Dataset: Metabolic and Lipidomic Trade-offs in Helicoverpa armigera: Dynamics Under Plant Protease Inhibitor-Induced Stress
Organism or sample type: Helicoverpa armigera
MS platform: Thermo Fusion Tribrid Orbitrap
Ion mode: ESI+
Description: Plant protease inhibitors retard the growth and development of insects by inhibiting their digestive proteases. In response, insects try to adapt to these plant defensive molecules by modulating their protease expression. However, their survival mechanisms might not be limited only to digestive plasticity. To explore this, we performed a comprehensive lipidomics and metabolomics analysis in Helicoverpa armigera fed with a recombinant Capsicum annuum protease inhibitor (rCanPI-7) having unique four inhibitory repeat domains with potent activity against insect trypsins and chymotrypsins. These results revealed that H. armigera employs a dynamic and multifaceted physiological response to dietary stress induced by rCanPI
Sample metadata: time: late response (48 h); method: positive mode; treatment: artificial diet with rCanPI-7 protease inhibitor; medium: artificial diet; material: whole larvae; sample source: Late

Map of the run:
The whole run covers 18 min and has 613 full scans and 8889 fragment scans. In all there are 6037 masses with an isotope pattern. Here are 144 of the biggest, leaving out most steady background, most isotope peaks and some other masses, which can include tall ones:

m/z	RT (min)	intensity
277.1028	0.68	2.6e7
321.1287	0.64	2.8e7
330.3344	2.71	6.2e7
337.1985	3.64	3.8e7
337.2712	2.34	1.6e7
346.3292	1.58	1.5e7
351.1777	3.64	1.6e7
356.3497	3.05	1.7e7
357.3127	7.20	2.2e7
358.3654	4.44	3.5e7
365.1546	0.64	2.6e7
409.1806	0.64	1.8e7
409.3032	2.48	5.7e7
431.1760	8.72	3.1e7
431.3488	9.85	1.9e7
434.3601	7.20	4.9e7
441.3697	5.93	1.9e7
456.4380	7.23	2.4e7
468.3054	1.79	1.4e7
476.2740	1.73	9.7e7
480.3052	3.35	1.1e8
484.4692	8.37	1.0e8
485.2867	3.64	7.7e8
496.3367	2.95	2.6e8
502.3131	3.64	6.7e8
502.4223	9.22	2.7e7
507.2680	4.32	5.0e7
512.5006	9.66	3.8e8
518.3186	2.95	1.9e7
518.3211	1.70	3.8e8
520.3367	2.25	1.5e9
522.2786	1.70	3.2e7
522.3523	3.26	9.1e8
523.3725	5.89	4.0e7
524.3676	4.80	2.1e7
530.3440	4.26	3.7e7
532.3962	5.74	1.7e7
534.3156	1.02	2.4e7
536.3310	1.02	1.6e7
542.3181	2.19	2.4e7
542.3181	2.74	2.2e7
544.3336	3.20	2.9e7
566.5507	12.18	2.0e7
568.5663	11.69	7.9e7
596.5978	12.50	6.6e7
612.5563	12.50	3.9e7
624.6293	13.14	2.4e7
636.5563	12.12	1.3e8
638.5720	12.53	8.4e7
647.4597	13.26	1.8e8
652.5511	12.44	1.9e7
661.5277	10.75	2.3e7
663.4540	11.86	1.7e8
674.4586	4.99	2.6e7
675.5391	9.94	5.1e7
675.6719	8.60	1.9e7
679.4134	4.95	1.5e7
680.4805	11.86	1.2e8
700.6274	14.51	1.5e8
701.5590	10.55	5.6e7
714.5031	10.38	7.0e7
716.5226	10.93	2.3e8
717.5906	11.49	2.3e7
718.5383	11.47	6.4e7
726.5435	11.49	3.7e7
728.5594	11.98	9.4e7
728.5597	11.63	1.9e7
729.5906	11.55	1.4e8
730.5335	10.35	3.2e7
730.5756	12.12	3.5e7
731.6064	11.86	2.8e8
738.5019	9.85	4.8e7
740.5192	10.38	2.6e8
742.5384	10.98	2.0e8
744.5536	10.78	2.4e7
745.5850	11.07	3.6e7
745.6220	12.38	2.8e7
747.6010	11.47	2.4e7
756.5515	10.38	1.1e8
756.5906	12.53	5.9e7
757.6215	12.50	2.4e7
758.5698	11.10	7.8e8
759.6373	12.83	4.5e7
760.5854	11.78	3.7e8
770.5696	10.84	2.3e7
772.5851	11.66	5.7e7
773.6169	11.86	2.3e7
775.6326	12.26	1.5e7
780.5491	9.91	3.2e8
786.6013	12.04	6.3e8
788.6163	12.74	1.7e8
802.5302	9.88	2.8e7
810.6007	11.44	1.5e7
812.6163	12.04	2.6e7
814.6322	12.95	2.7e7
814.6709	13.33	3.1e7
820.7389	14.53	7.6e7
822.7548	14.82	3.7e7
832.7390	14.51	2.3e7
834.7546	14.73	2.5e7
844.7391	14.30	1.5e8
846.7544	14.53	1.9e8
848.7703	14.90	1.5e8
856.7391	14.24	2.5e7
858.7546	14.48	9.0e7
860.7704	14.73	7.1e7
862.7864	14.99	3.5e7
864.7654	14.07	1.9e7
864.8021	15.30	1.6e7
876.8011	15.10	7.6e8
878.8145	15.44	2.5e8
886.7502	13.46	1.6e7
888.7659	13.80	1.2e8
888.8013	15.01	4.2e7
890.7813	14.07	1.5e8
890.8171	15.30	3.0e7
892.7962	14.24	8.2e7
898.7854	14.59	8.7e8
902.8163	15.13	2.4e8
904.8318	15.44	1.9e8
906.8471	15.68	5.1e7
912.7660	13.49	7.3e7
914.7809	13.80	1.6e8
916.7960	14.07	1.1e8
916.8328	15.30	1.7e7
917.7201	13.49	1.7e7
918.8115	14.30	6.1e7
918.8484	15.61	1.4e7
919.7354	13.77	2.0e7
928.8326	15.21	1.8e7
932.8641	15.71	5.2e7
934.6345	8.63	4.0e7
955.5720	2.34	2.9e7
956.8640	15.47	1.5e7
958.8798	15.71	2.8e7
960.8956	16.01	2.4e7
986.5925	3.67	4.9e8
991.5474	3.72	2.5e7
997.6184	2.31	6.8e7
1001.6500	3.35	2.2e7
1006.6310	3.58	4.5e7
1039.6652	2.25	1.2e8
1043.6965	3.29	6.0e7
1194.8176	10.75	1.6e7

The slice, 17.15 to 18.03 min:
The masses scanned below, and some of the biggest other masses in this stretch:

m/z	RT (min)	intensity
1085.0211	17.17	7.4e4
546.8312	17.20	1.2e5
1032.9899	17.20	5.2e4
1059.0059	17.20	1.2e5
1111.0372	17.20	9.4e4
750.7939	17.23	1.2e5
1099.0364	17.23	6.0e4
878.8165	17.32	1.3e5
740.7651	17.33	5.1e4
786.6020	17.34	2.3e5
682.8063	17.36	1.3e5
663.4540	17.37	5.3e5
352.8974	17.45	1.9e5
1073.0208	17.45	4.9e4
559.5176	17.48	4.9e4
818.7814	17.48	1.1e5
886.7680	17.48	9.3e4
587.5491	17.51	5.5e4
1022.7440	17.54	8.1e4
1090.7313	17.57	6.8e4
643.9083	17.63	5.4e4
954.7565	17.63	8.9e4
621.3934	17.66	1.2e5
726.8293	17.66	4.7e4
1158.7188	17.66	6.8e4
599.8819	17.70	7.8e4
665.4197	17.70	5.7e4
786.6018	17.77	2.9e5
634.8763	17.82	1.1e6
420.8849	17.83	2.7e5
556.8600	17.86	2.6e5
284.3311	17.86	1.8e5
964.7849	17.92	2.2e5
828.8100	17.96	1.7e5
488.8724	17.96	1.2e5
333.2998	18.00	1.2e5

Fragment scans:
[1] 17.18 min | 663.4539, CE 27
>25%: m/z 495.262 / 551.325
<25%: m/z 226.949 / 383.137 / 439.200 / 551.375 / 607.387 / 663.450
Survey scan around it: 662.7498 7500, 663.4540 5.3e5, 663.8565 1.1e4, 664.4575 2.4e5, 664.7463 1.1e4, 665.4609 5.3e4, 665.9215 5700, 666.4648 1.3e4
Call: [M+H]+, C42H63O4P, CC(C)(C)c1ccc(OP(=O)(Oc2ccc(C(C)(C)C)cc2C(C)(C)C)Oc2ccc(C(C)(C)C)cc2C(C)(C)C)c(C(C)(C)C)c1, Tris(2,4-di-tert-butylphenyl)phosphate [level 2]

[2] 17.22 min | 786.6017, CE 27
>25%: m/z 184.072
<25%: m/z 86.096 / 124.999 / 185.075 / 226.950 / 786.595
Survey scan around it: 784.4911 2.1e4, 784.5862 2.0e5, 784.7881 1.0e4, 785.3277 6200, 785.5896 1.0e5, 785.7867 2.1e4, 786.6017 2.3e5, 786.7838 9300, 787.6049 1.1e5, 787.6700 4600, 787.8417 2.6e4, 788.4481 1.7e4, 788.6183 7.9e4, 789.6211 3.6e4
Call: [M+H]+ of PC 36:2, C44H84NO8P (rule-based lipid annotation).

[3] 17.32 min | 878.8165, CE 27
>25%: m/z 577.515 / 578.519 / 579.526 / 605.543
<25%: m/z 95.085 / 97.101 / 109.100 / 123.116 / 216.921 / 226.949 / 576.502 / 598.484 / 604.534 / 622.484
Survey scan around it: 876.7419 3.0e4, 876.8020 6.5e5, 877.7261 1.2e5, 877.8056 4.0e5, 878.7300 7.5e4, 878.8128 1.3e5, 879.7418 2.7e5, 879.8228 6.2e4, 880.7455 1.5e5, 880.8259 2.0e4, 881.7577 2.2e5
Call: Lipid: TG 52:1 (C55H104O6, [M+NH4]+). Only the total of carbons and double bonds is known.

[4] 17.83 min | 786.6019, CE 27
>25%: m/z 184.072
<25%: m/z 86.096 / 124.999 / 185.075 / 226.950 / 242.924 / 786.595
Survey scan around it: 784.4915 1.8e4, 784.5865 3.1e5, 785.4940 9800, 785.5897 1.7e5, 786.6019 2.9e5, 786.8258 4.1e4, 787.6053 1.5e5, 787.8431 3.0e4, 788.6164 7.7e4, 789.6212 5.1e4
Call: [M+H]+ of PC 36:2, C44H84NO8P (rule-based lipid annotation).

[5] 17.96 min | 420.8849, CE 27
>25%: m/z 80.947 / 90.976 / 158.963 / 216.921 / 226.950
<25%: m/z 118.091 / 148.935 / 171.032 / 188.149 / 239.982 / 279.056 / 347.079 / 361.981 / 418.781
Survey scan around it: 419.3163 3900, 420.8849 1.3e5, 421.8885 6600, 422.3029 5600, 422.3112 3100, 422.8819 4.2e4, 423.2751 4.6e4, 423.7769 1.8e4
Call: Likely inorganic or metal-containing ion. Confidence 0.80.

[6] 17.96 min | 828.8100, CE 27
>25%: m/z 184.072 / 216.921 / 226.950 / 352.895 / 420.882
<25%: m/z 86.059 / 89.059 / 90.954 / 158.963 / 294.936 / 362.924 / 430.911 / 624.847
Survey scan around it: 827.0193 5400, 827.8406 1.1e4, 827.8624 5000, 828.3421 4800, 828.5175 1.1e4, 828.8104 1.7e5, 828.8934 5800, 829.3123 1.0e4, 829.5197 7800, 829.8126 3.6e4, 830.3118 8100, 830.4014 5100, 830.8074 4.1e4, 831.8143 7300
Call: Likely salt cluster ion: C11H11O22ClNa13+. Confidence 0.66.

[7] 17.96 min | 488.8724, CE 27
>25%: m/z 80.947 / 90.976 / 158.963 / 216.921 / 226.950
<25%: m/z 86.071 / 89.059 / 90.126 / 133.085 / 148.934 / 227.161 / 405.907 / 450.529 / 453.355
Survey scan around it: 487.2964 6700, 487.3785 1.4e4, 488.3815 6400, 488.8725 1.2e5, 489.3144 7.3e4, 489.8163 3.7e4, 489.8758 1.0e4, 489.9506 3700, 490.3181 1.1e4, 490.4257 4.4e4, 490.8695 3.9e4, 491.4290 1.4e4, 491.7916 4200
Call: Likely inorganic or metal-containing ion. Confidence 0.80.

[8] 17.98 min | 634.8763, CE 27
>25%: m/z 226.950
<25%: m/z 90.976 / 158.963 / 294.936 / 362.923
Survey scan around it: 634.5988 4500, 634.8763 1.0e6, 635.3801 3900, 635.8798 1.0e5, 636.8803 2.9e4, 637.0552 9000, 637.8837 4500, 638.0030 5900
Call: Likely salt cluster ion. Confidence 0.80.

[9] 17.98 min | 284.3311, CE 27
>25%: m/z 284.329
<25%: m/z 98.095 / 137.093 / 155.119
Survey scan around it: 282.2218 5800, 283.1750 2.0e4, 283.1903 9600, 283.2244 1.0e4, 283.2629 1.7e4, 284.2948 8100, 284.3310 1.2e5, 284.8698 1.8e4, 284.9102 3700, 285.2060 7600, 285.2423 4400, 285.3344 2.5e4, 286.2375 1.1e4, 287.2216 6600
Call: Best ion formula, uncertain: C19H42N+.

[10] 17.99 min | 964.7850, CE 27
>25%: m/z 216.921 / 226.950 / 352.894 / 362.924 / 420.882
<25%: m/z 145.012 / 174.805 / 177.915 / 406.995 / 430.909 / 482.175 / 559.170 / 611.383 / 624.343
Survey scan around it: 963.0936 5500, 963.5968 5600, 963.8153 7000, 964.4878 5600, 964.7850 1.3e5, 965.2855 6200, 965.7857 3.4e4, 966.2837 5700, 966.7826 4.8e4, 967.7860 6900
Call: Likely salt cluster ion: C13H13O26ClNa15+. Confidence 0.88.

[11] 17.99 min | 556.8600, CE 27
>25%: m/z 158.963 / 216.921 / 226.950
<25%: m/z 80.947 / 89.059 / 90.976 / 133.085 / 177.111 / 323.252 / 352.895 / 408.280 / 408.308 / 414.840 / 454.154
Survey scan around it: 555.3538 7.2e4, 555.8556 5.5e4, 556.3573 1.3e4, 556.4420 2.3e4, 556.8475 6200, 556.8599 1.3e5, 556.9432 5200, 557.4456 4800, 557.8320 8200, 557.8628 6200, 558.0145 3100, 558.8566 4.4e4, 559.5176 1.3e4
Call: Likely inorganic or metal-containing ion. Confidence 0.80.

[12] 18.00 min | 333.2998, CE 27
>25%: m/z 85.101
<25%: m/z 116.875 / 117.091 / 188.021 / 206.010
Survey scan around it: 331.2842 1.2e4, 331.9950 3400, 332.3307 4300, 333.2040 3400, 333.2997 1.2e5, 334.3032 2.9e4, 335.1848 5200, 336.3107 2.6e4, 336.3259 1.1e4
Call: Best ion formula, uncertain: C19H41O4+. Confidence 0.65.
Chance of each structure for C19H40O4 [M+H]+: 2-[2-[2-(2-propylheptoxy)propoxy]propoxy]propan-1-ol, CCCCCC(CCC)COC(C)COC(C)COC(C)CO (12%) | 2-[2-(2-decoxypropoxy)propoxy]propan-1-ol, CCCCCCCCCCOC(C)COC(C)COC(C)CO (4%) | 2-[2-(2-tridecoxyethoxy)ethoxy]ethanol, CCCCCCCCCCCCCOCCOCCOCCO (3%) | other (81%)

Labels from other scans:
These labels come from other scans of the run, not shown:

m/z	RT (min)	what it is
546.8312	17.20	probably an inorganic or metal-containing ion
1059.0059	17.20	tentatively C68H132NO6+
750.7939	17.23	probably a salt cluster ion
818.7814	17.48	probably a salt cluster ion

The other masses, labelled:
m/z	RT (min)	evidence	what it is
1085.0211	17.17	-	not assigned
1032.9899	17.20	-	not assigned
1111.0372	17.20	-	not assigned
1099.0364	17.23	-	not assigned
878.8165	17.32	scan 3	TG 52:1, C55H104O6 [M+NH4]+
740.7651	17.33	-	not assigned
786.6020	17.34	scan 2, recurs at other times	PC 36:2, C44H84NO8P [M+H]+ (perhaps background, or a peak's tail)
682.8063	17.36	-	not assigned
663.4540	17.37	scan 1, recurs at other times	putatively Tris(2,4-di-tert-butylphenyl)phosphate, C42H63O4P [M+H]+, usually a lab contaminant (perhaps background, or a peak's tail)
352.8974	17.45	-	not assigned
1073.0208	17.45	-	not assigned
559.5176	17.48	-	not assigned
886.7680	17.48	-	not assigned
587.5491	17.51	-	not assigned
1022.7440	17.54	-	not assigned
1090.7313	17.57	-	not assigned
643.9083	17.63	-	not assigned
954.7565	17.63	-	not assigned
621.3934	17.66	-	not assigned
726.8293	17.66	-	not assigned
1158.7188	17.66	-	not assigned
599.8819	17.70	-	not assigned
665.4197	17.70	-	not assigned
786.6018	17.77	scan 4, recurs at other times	PC 36:2, C44H84NO8P [M+H]+ (perhaps background, or a peak's tail)
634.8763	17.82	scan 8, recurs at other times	probably a salt cluster ion (perhaps background, or a peak's tail)
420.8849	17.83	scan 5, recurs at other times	probably an inorganic or metal-containing ion (perhaps background, or a peak's tail)
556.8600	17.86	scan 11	probably an inorganic or metal-containing ion
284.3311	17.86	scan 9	tentatively C19H42N+
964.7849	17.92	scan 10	probably a salt cluster ion
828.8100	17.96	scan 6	probably a salt cluster ion
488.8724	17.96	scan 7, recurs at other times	probably an inorganic or metal-containing ion (perhaps background, or a peak's tail)
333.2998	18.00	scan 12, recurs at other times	tentatively C19H41O4+ (perhaps background, or a peak's tail)